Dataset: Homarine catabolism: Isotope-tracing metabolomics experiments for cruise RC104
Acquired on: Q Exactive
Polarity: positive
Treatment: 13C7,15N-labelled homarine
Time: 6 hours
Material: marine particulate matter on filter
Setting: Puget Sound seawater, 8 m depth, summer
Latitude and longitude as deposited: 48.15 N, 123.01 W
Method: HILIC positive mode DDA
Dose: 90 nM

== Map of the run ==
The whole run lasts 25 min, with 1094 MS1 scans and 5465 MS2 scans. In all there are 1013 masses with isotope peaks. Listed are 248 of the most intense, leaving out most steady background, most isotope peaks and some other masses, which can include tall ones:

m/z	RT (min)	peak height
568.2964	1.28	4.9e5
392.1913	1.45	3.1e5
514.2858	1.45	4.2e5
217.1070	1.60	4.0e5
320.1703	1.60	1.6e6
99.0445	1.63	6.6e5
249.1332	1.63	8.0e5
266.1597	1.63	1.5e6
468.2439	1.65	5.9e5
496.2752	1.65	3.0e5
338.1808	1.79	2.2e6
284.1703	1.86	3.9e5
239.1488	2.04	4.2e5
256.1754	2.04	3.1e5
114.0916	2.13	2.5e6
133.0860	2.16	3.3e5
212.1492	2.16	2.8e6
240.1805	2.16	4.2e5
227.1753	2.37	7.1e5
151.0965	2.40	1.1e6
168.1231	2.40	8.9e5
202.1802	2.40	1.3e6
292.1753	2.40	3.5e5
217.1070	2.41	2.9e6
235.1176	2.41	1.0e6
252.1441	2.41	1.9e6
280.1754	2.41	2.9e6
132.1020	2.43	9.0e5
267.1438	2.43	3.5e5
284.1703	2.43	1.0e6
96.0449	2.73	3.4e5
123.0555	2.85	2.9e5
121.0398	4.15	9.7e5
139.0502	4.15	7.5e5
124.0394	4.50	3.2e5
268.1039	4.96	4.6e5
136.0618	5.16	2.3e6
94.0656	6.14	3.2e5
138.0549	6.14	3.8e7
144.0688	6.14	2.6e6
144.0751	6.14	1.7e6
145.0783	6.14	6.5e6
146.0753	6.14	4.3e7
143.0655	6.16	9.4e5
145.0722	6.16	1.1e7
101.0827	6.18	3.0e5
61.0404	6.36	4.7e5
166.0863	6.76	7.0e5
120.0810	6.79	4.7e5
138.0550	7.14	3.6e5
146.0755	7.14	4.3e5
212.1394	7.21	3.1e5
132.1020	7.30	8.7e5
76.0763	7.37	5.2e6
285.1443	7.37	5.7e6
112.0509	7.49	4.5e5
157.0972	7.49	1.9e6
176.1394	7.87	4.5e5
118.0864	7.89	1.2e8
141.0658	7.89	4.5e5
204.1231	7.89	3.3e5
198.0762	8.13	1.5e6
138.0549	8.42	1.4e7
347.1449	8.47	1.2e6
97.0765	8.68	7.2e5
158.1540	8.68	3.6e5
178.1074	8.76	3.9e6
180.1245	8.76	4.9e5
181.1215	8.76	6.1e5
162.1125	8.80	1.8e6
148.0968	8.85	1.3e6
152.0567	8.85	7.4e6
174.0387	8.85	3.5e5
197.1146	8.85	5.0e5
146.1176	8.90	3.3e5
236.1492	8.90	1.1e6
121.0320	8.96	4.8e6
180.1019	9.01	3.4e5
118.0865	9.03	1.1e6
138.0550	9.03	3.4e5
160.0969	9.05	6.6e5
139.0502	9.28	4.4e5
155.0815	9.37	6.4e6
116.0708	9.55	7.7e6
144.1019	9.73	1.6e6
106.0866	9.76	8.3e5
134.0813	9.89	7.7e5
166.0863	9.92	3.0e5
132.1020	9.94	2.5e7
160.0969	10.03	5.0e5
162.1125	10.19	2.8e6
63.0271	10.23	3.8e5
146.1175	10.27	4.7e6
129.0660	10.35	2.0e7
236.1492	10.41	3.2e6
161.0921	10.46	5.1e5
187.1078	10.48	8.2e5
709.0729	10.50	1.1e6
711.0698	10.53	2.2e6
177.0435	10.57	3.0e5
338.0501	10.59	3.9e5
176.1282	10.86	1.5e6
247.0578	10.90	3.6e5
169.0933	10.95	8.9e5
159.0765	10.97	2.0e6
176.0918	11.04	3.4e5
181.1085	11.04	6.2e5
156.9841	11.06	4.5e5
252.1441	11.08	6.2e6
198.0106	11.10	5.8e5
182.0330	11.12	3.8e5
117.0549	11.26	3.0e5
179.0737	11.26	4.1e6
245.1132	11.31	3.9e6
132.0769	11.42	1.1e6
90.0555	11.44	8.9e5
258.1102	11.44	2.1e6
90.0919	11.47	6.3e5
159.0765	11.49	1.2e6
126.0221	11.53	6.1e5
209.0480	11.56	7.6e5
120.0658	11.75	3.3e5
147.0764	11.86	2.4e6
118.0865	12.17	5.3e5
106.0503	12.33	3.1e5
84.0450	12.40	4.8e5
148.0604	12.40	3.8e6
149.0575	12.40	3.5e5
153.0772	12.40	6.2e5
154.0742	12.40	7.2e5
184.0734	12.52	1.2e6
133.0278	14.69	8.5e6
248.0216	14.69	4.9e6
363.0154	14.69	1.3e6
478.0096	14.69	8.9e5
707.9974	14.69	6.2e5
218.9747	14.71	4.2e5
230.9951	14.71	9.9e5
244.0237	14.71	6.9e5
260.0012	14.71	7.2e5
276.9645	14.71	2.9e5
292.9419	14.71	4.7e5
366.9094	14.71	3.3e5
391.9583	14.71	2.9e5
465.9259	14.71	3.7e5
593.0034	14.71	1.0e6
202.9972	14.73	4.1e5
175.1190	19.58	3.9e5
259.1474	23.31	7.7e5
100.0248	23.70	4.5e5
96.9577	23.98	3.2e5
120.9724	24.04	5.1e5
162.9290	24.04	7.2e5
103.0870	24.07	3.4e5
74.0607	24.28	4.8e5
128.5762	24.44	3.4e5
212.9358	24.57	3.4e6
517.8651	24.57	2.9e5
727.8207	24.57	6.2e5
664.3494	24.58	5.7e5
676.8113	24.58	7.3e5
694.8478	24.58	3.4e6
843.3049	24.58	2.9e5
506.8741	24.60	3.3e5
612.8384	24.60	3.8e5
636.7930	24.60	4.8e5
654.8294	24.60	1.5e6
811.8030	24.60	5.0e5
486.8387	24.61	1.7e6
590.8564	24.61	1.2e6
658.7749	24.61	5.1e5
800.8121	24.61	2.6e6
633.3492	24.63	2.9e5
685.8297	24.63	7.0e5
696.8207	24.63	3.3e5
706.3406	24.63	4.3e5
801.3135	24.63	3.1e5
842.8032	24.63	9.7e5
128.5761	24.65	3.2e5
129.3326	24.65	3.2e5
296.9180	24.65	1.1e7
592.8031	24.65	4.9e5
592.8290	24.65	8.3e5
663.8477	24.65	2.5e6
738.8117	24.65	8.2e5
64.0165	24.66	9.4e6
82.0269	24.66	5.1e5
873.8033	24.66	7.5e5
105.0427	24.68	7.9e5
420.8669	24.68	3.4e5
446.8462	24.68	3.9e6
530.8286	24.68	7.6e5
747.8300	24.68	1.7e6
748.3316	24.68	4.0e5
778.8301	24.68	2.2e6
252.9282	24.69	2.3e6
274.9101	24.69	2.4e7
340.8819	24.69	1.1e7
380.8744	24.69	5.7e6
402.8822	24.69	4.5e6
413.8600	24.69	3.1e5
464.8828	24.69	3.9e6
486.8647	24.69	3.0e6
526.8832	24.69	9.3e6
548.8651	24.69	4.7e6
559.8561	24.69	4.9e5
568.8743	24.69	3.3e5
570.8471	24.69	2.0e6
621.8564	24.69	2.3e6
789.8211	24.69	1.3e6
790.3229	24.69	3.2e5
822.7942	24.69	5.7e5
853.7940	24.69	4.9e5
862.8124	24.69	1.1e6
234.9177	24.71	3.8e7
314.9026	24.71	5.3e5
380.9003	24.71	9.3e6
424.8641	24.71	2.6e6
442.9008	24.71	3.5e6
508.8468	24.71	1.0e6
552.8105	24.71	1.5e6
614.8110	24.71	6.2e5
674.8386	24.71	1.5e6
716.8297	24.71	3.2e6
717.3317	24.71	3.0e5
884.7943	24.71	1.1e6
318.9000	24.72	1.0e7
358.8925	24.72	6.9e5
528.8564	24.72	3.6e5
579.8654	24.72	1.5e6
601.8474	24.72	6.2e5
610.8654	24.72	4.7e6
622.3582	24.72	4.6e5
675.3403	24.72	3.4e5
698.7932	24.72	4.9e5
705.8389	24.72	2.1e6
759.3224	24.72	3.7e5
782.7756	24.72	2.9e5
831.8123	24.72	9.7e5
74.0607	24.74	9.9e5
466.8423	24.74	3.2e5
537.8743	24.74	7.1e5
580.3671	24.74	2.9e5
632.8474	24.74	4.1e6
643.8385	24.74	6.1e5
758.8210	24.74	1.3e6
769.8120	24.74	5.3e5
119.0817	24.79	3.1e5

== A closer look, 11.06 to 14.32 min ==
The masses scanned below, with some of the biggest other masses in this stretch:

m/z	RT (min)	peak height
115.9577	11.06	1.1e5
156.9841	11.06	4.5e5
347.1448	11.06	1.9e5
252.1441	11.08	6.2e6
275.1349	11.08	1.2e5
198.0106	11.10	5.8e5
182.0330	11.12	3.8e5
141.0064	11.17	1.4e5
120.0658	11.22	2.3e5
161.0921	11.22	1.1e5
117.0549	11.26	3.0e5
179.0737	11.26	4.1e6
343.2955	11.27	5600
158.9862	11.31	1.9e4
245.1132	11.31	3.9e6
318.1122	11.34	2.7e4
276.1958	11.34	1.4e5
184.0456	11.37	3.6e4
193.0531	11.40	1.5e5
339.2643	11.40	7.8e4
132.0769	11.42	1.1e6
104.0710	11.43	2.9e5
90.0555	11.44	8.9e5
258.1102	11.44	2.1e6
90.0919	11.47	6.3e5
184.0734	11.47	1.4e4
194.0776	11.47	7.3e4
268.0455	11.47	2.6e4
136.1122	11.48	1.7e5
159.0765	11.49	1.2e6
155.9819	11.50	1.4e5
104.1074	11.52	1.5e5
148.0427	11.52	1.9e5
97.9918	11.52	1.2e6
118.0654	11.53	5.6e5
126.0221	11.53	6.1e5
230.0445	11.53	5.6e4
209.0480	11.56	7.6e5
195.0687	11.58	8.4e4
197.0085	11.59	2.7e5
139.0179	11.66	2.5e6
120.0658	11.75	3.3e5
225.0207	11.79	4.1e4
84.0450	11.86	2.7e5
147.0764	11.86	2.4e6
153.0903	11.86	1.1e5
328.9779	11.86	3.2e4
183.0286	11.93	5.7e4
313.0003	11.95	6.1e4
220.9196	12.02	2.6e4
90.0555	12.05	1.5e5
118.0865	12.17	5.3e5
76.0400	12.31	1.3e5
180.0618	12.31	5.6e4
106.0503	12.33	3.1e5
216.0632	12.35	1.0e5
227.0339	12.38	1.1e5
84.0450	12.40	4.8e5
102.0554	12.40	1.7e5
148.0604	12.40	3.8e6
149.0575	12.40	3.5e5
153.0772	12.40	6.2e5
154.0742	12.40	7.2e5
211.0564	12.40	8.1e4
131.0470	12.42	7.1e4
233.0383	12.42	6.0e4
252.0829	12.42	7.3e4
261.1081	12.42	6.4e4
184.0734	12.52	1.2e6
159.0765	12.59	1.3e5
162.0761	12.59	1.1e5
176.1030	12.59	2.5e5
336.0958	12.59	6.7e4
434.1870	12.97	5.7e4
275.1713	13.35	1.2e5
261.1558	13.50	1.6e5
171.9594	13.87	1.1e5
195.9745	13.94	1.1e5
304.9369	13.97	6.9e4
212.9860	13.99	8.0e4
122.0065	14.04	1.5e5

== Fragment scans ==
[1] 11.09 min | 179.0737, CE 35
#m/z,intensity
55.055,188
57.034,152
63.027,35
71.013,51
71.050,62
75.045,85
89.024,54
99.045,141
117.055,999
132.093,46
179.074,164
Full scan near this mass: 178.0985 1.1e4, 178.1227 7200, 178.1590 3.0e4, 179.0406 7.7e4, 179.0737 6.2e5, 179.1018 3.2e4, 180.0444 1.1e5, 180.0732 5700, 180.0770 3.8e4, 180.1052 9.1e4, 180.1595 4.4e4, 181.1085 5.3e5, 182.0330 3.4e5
[M+H]+ of C7H14O3S; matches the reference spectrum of C[S+](C)CCC(O)CC(=O)[O-]. Stereochemistry is not determined.
Peak assignments: 55.055 = C4H7+; 57.034 = C3H5O+; 63.027 = C2H7S+; 71.013 = C3H3O2+; 71.050 = C4H7O+; 75.045 = C3H7O2+; 89.024 = C3H5O3+; 99.045 = C5H7O2+; 117.055 = C5H9O3+; 179.074 = C7H15O3S+ (precursor)

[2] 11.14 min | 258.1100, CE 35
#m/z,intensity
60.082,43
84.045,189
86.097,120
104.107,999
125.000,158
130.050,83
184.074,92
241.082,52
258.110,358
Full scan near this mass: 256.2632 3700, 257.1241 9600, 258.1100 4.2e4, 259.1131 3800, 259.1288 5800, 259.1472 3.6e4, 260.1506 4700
[M]+, C8H21NO6P, C[N+](C)(C)CCOP(=O)(O)OCC(O)CO, Glycero-3-phosphocholine [level 2].
Peak assignments: 60.082 = C3H10N+; 86.097 = C5H12N+; 104.107 = C5H14NO+; 125.000 = C2H6O4P+; 184.074 = C5H15NO4P+; 258.110 = C8H21NO6P+ (precursor)

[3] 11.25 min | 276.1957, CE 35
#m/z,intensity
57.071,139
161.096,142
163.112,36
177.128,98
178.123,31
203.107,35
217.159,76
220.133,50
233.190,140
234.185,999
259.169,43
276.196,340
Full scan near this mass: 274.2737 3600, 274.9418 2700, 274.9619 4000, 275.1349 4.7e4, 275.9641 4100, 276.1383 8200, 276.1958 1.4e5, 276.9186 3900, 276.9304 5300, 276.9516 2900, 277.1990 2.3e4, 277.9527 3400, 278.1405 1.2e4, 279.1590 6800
Ion formula C17H26NO2+; adduct and structure open.
Peak assignments: 57.071 = C4H9+; 161.096 = C11H13O+; 177.128 = C12H17O+; 217.159 = C15H21O+; 220.133 = C13H18NO2+; 233.190 = C16H25O+; 234.185 = C15H24NO+; 259.169 = C17H23O2+; 276.196 = C17H26NO2+ (precursor)
Candidates for C17H25NO2 [M+H]+, with the chance of each: CC(C)(C)c1cc(C2CC(=O)N2)cc(C(C)(C)C)c1O (in silico) 10%; 3-(3,5-ditert-butyl-2-hydroxyphenyl)prop-2-enamide, CC(C)(C)c1cc(C=CC(N)=O)c(O)c(C(C)(C)C)c1 3%; other 87%

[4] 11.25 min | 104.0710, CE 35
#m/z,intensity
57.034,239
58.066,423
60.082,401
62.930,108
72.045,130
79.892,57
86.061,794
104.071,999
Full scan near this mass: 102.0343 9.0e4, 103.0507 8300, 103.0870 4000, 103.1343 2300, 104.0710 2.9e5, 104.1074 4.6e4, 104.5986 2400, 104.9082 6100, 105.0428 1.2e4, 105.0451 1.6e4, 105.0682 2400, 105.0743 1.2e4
Likely formula C4H9NO2 ([M+H]+, ion C4H10NO2+).
Peak assignments: 57.034 = C3H5O+; 58.066 = C3H8N+; 60.082 = C3H10N+; 72.045 = C3H6NO+; 86.061 = C4H8NO+; 104.071 = C4H10NO2+ (precursor)
Candidates for C4H9NO2 [M+H]+, with the chance of each: 3-aminoisobutanoic acid, CC(CN)C(=O)O 46%; other 54%

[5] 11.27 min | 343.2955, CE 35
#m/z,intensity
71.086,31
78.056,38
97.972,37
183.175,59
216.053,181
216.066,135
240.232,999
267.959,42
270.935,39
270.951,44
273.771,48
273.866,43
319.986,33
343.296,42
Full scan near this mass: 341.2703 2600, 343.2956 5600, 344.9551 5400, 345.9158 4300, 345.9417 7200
Ion formula C19H39N2O3+; adduct and structure open.
Peak assignments: 183.175 = C12H23O+; 240.232 = C15H30NO+; 343.296 = C19H39N2O3+ (precursor)

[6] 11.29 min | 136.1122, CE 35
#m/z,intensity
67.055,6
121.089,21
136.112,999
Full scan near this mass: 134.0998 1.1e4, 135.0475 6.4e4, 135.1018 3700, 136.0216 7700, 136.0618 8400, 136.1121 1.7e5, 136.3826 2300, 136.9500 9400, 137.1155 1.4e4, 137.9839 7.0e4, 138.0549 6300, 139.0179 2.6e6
Ion formula C9H14N+; adduct and structure open.
Peak assignments: 67.055 = C5H7+; 121.089 = C8H11N+•; 136.112 = C9H14N+ (precursor)

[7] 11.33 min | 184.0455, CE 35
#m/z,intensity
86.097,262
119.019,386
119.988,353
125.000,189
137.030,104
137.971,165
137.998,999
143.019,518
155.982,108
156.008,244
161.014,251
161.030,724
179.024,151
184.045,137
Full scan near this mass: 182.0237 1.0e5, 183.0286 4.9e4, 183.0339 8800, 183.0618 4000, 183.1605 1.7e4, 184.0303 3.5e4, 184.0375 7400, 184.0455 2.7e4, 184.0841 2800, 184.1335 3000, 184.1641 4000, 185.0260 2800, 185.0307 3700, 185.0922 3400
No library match. No confident formula. The spectrum may be mixed.

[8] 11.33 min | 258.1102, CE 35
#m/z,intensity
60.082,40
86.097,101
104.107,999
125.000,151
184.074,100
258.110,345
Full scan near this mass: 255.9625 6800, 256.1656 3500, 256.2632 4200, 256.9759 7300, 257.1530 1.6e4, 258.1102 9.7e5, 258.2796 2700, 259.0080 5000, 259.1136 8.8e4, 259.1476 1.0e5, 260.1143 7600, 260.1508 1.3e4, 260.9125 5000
Glycero-3-phosphocholine, C8H21NO6P, [M]+, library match (level 2). SMILES C[N+](C)(C)CCOP(=O)(O)OCC(O)CO Stereochemistry is not determined.
Peak assignments: 60.082 = C3H10N+; 86.097 = C5H12N+; 104.107 = C5H14NO+; 125.000 = C2H6O4P+; 184.074 = C5H15NO4P+; 258.110 = C8H21NO6P+ (precursor)

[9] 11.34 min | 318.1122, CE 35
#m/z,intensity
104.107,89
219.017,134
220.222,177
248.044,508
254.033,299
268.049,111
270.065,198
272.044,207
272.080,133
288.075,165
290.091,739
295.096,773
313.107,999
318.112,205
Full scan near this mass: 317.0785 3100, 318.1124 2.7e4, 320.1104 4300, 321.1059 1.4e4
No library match. No confident formula. Low-mass fragments fit 104.107 C5H14NO+.

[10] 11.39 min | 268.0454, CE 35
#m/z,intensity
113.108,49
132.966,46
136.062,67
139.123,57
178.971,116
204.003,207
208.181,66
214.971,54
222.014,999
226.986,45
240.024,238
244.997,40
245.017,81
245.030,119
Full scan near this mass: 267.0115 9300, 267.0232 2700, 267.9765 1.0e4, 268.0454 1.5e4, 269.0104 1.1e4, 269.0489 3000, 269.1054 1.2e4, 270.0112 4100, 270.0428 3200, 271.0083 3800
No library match. No confident formula.

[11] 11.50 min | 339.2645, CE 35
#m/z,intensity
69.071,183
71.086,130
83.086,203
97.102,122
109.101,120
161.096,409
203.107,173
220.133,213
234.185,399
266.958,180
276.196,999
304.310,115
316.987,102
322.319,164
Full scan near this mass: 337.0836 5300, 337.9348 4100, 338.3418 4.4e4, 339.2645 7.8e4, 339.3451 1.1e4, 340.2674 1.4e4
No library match. No confident formula. Low-mass fragments fit 109.101 C8H13+, 97.102 C7H13+, 83.086 C6H11+, 71.086 C5H11+, 69.071 C5H9+.

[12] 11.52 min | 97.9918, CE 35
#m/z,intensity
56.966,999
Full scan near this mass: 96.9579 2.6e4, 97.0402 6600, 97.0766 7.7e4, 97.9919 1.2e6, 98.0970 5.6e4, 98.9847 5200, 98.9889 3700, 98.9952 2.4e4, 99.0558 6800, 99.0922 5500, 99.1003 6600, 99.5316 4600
Likely inorganic or metal-containing ion. This scan alone may not settle the call.

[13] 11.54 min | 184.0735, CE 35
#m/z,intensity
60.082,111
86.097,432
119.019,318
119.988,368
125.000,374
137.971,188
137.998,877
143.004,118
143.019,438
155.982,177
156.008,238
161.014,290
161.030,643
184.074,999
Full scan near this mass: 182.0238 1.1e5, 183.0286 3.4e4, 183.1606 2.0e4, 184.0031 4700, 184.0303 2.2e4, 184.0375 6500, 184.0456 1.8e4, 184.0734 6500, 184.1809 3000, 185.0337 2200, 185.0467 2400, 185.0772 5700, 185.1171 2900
This mass peaks at the same time as that of scan 8, which has this ion among its fragments, so it may be a piece formed before the scan. Without that clue: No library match. No confident formula. Losses from the precursor: C3H9N to 125.000, H3PO4 to 86.097. Low-mass fragments fit 86.097 C5H12N+. The spectrum may be mixed.

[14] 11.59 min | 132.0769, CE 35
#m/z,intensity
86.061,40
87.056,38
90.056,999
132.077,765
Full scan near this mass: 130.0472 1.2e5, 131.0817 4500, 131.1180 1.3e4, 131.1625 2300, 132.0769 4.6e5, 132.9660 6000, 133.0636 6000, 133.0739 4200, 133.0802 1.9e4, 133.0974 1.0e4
[M+H]+ of C4H9N3O2, probably Creatine, CN(CC(=O)O)C(=N)N. Likely class: Carboxylic acids and derivatives.
Peak assignments: 90.056 = C3H8NO2+; 132.077 = C4H10N3O2+ (precursor)
Candidates for C4H9N3O2 [M+H]+, with the chance of each: Creatine, CN(CC(=O)O)C(=N)N 85%; other 15%

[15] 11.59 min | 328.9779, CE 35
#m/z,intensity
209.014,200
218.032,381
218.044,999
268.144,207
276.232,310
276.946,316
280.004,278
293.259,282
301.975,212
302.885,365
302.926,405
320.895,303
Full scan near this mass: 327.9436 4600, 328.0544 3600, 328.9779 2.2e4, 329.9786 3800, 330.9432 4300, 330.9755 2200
Likely inorganic or metal-containing ion. This scan alone may not settle the call.

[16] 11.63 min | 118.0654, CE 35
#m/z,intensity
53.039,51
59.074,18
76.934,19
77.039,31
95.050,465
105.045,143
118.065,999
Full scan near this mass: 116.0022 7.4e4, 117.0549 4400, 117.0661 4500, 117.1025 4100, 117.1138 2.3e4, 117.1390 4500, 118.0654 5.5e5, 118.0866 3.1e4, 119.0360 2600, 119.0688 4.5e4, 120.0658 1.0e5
Tentative composition C8H8N+.

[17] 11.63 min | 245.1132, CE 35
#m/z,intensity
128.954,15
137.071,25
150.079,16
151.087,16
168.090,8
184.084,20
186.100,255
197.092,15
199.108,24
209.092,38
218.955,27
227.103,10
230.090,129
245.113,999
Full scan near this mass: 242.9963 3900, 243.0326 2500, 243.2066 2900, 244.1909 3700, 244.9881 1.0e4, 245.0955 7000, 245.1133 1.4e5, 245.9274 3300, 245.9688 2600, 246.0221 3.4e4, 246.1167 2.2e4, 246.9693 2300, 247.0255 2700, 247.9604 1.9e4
[M+H]+ of C10H16N2O5, probably Palythine, COC1=C(NCC(=O)O)CC(O)(CO)CC1=N. Likely class: Carboxylic acids and derivatives.
Peak assignments: 137.071 = C7H9N2O+; 151.087 = C8H11N2O+; 197.092 = C9H13N2O3+; 199.108 = C9H15N2O3+; 209.092 = C10H13N2O3+; 230.090 = C9H14N2O5+•; 245.113 = C10H17N2O5+ (precursor)
Candidates for C10H16N2O5 [M+H]+, with the chance of each: Palythine, COC1=C(NCC(=O)O)CC(O)(CO)CC1=N 79%; other 21%

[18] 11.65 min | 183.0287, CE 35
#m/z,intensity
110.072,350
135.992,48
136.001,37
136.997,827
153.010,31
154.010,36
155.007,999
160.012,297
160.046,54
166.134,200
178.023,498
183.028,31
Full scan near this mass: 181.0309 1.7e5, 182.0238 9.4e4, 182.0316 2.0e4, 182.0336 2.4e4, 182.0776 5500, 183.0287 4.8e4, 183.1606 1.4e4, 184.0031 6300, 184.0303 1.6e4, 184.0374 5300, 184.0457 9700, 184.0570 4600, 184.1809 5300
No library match. No confident formula.

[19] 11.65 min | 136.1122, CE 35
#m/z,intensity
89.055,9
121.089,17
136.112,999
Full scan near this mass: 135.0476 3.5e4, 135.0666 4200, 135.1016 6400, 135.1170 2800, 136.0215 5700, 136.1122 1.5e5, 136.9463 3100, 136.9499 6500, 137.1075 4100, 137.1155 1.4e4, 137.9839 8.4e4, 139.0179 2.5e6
Ion formula C9H14N+; adduct and structure open. This scan alone may not settle the call.
Peak assignments: 121.089 = C8H11N+•; 136.112 = C9H14N+ (precursor)

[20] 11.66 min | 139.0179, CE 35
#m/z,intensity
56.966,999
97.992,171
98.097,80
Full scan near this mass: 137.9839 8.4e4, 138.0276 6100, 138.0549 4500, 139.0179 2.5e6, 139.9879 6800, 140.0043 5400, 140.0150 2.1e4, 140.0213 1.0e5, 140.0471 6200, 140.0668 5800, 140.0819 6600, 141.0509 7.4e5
Likely inorganic or metal-containing ion. This scan alone may not settle the call.

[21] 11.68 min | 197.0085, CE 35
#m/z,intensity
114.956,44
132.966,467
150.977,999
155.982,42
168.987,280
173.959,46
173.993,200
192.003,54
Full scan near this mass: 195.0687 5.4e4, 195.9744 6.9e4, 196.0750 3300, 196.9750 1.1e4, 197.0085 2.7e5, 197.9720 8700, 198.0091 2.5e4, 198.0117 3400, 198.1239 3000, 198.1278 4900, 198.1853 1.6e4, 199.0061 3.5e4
Likely inorganic or metal-containing ion.

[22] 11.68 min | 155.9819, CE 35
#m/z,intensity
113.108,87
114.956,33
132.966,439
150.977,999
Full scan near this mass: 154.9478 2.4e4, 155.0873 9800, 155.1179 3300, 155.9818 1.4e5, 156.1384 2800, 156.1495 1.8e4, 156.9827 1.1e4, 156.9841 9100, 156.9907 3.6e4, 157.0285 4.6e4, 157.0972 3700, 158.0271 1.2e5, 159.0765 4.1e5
Likely inorganic or metal-containing ion.

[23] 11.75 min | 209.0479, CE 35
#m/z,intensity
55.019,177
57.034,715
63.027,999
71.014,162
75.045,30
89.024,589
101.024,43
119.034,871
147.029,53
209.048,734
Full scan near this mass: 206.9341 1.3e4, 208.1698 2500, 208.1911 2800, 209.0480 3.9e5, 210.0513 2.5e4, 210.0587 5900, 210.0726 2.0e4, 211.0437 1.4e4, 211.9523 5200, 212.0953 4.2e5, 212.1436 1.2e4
Tentative composition C7H13O5S+.
Peak assignments: 55.019 = C3H3O+; 57.034 = C3H5O+; 63.027 = C2H7S+; 71.014 = C3H3O2+; 89.024 = C3H5O3+; 101.024 = C4H5O3+; 119.034 = C4H7O4+; 147.029 = C5H7O5+; 209.048 = C7H13O5S+ (precursor)
Candidates for C7H13O5S [M]+, with the chance of each: C[S+](C)CC(C(=O)O)C(O)C(=O)O (in silico) 9%; C[S+](C)CC(O)C(O)C(=O)C(=O)O (in silico) 7%; other 84%

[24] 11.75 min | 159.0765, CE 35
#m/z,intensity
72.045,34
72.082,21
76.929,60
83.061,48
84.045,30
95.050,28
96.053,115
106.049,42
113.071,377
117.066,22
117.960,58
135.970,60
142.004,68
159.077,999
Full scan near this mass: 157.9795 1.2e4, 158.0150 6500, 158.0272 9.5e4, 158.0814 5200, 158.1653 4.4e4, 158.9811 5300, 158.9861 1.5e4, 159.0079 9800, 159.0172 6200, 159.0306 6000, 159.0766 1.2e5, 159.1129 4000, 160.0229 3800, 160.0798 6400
Tentatively 5-hydroxyectoine, CC1=NC(C(=O)O)C(O)CN1 or a related isomer (C6H10N2O3, [M+H]+).
Peak assignments: 72.045 = C3H6NO+; 72.082 = C4H10N+; 83.061 = C4H7N2+; 84.045 = C4H6NO+; 113.071 = C5H9N2O+; 117.066 = C4H9N2O2+; 159.077 = C6H11N2O3+ (precursor)
Candidates for C6H10N2O3 [M+H]+, with the chance of each: 5-hydroxyectoine, CC1=NC(C(=O)O)C(O)CN1 23%; CC1=NC(C(=O)O)CC(O)N1 (in silico) 3%; other 74%

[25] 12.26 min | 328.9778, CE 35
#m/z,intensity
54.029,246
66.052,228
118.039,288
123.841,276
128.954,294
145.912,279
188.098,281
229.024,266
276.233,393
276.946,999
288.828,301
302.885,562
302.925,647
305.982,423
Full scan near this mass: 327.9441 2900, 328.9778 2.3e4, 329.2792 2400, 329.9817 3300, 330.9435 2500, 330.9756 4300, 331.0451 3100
Likely inorganic or metal-containing ion.

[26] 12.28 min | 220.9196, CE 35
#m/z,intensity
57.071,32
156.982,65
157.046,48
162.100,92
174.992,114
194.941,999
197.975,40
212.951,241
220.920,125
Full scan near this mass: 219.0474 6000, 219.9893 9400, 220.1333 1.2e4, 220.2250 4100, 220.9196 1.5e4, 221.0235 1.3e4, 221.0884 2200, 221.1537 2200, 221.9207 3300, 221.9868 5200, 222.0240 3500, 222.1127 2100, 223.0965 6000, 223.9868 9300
Likely inorganic or metal-containing ion. The spectrum may be mixed.

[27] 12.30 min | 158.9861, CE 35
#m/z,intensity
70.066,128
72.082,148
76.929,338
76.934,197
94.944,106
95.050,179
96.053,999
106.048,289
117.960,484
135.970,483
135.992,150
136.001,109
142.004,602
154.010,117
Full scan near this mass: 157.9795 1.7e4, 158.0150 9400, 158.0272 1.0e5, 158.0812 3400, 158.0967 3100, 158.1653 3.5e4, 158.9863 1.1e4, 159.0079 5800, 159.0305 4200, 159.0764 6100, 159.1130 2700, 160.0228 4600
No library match. No confident formula. The spectrum may be mixed.

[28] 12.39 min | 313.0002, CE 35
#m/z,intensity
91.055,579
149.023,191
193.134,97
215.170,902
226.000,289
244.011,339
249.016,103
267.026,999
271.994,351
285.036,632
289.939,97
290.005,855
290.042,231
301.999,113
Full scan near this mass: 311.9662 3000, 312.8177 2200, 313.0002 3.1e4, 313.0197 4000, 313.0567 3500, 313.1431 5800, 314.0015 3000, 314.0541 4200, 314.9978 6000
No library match. No confident formula. Low-mass fragments fit 149.023 C8H5O3+, 91.055 C7H7+. Often a marker: 149.023 (phthalate), 91.055 (benzyl or tropylium); isomers are possible.

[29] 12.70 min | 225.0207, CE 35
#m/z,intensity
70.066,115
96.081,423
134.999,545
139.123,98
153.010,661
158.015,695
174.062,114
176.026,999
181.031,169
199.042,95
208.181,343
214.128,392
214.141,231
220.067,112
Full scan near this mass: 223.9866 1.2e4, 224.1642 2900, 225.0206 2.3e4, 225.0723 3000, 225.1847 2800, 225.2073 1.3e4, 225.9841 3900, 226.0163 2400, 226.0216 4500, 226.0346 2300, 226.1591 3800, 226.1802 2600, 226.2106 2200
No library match. No confident formula. The spectrum may be mixed.

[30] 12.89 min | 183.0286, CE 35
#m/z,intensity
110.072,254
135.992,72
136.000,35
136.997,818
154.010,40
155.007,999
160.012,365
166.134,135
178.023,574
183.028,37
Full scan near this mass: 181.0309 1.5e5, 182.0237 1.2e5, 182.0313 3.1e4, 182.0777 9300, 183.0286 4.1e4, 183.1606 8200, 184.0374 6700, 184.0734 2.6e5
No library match. No confident formula.

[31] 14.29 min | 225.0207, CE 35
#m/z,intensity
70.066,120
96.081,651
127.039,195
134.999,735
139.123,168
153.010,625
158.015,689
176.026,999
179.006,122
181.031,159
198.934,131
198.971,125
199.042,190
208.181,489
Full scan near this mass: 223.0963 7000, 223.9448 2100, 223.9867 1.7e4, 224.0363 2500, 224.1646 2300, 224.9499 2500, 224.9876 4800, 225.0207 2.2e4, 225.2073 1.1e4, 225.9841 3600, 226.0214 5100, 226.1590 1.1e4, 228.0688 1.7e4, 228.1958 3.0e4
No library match. No confident formula. Losses from the precursor: CO2 to 181.031. Low-mass fragments fit 127.039 C6H7O3+.

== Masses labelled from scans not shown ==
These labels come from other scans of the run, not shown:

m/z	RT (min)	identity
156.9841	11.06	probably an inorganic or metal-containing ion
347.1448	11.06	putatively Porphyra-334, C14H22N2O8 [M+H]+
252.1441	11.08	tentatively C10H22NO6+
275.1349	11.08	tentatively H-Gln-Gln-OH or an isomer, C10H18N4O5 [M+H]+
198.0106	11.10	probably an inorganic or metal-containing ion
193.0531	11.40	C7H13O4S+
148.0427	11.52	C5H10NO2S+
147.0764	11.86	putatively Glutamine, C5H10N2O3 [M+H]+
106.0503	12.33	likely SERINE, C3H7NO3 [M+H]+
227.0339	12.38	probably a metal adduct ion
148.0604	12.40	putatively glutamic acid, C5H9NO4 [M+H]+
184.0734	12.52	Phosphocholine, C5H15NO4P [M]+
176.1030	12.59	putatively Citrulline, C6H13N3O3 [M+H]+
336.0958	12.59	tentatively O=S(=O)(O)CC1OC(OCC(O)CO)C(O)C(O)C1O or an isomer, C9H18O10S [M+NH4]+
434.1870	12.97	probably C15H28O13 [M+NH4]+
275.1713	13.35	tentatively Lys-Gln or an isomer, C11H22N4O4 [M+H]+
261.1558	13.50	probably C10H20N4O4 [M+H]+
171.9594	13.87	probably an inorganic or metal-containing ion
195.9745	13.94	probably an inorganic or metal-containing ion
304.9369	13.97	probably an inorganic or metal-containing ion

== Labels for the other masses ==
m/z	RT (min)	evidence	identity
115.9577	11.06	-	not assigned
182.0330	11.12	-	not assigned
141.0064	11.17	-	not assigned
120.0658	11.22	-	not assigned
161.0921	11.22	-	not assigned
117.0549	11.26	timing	probably an in-source fragment of the molecule that gives 179.0737 (putatively C[S+](C)CCC(O)CC(=O)[O-])
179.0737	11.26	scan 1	putatively C[S+](C)CCC(O)CC(=O)[O-], C7H14O3S [M+H]+
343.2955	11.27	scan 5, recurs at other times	C19H39N2O3+ (perhaps background, or a peak's tail)
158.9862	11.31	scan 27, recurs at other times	not assigned (perhaps background, or a peak's tail)
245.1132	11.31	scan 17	likely Palythine, C10H16N2O5 [M+H]+
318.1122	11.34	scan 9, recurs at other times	not assigned (perhaps background, or a peak's tail)
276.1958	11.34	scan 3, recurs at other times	C17H26NO2+ (perhaps background, or a peak's tail)
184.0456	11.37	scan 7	not assigned
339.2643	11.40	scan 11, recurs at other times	not assigned (perhaps background, or a peak's tail)
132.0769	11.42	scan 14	likely Creatine, C4H9N3O2 [M+H]+
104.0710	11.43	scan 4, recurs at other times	probably C4H9NO2 [M+H]+ (perhaps background, or a peak's tail)
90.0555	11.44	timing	probably an in-source fragment of the molecule that gives 132.0769 (likely Creatine)
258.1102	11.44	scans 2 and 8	putatively Glycero-3-phosphocholine, C8H21NO6P [M]+
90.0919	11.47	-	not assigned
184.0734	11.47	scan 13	not assigned
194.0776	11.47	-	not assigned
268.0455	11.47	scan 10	not assigned
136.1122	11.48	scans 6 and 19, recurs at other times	C9H14N+ (perhaps background, or a peak's tail)
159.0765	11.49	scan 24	tentatively 5-hydroxyectoine or an isomer, C6H10N2O3 [M+H]+
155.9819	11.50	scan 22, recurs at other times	probably an inorganic or metal-containing ion (perhaps background, or a peak's tail)
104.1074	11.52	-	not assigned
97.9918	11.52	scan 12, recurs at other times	probably an inorganic or metal-containing ion (perhaps background, or a peak's tail)
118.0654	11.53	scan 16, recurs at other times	tentatively C8H8N+ (perhaps background, or a peak's tail)
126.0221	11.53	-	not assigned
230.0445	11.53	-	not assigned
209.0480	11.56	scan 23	tentatively C7H13O5S+
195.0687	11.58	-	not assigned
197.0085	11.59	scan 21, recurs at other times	probably an inorganic or metal-containing ion (perhaps background, or a peak's tail)
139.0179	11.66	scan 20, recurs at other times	probably an inorganic or metal-containing ion (perhaps background, or a peak's tail)
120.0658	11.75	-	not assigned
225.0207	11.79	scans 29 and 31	not assigned
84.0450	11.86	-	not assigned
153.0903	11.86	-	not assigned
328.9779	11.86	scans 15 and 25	probably an inorganic or metal-containing ion
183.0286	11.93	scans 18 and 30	not assigned
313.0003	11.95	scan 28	not assigned
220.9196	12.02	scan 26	probably an inorganic or metal-containing ion
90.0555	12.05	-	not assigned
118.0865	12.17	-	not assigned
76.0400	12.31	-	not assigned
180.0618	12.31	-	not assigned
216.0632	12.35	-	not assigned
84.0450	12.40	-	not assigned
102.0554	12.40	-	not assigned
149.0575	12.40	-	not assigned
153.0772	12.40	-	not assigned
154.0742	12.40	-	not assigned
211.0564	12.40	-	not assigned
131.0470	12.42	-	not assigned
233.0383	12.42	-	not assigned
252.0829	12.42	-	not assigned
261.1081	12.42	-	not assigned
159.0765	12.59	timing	probably [M+H-NH3]+ of the molecule that gives 176.1030 (putatively Citrulline)
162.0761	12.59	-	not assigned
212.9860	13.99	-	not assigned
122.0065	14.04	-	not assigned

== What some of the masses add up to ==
- At 11.26 min, 2 masses probably come from one molecule, putatively C[S+](C)CCC(O)CC(=O)[O-] (C7H14O3S): 179.0737 [M+H]+ and 117.0549 fragment.
- At 11.42 min, 2 masses probably come from one molecule, likely Creatine (C4H9N3O2): 132.0769 [M+H]+ and 90.0555 fragment.
- At 12.59 min, 2 masses probably come from one molecule, putatively Citrulline (C6H13N3O3): 176.1030 [M+H]+ and 159.0765 [M+H-NH3]+.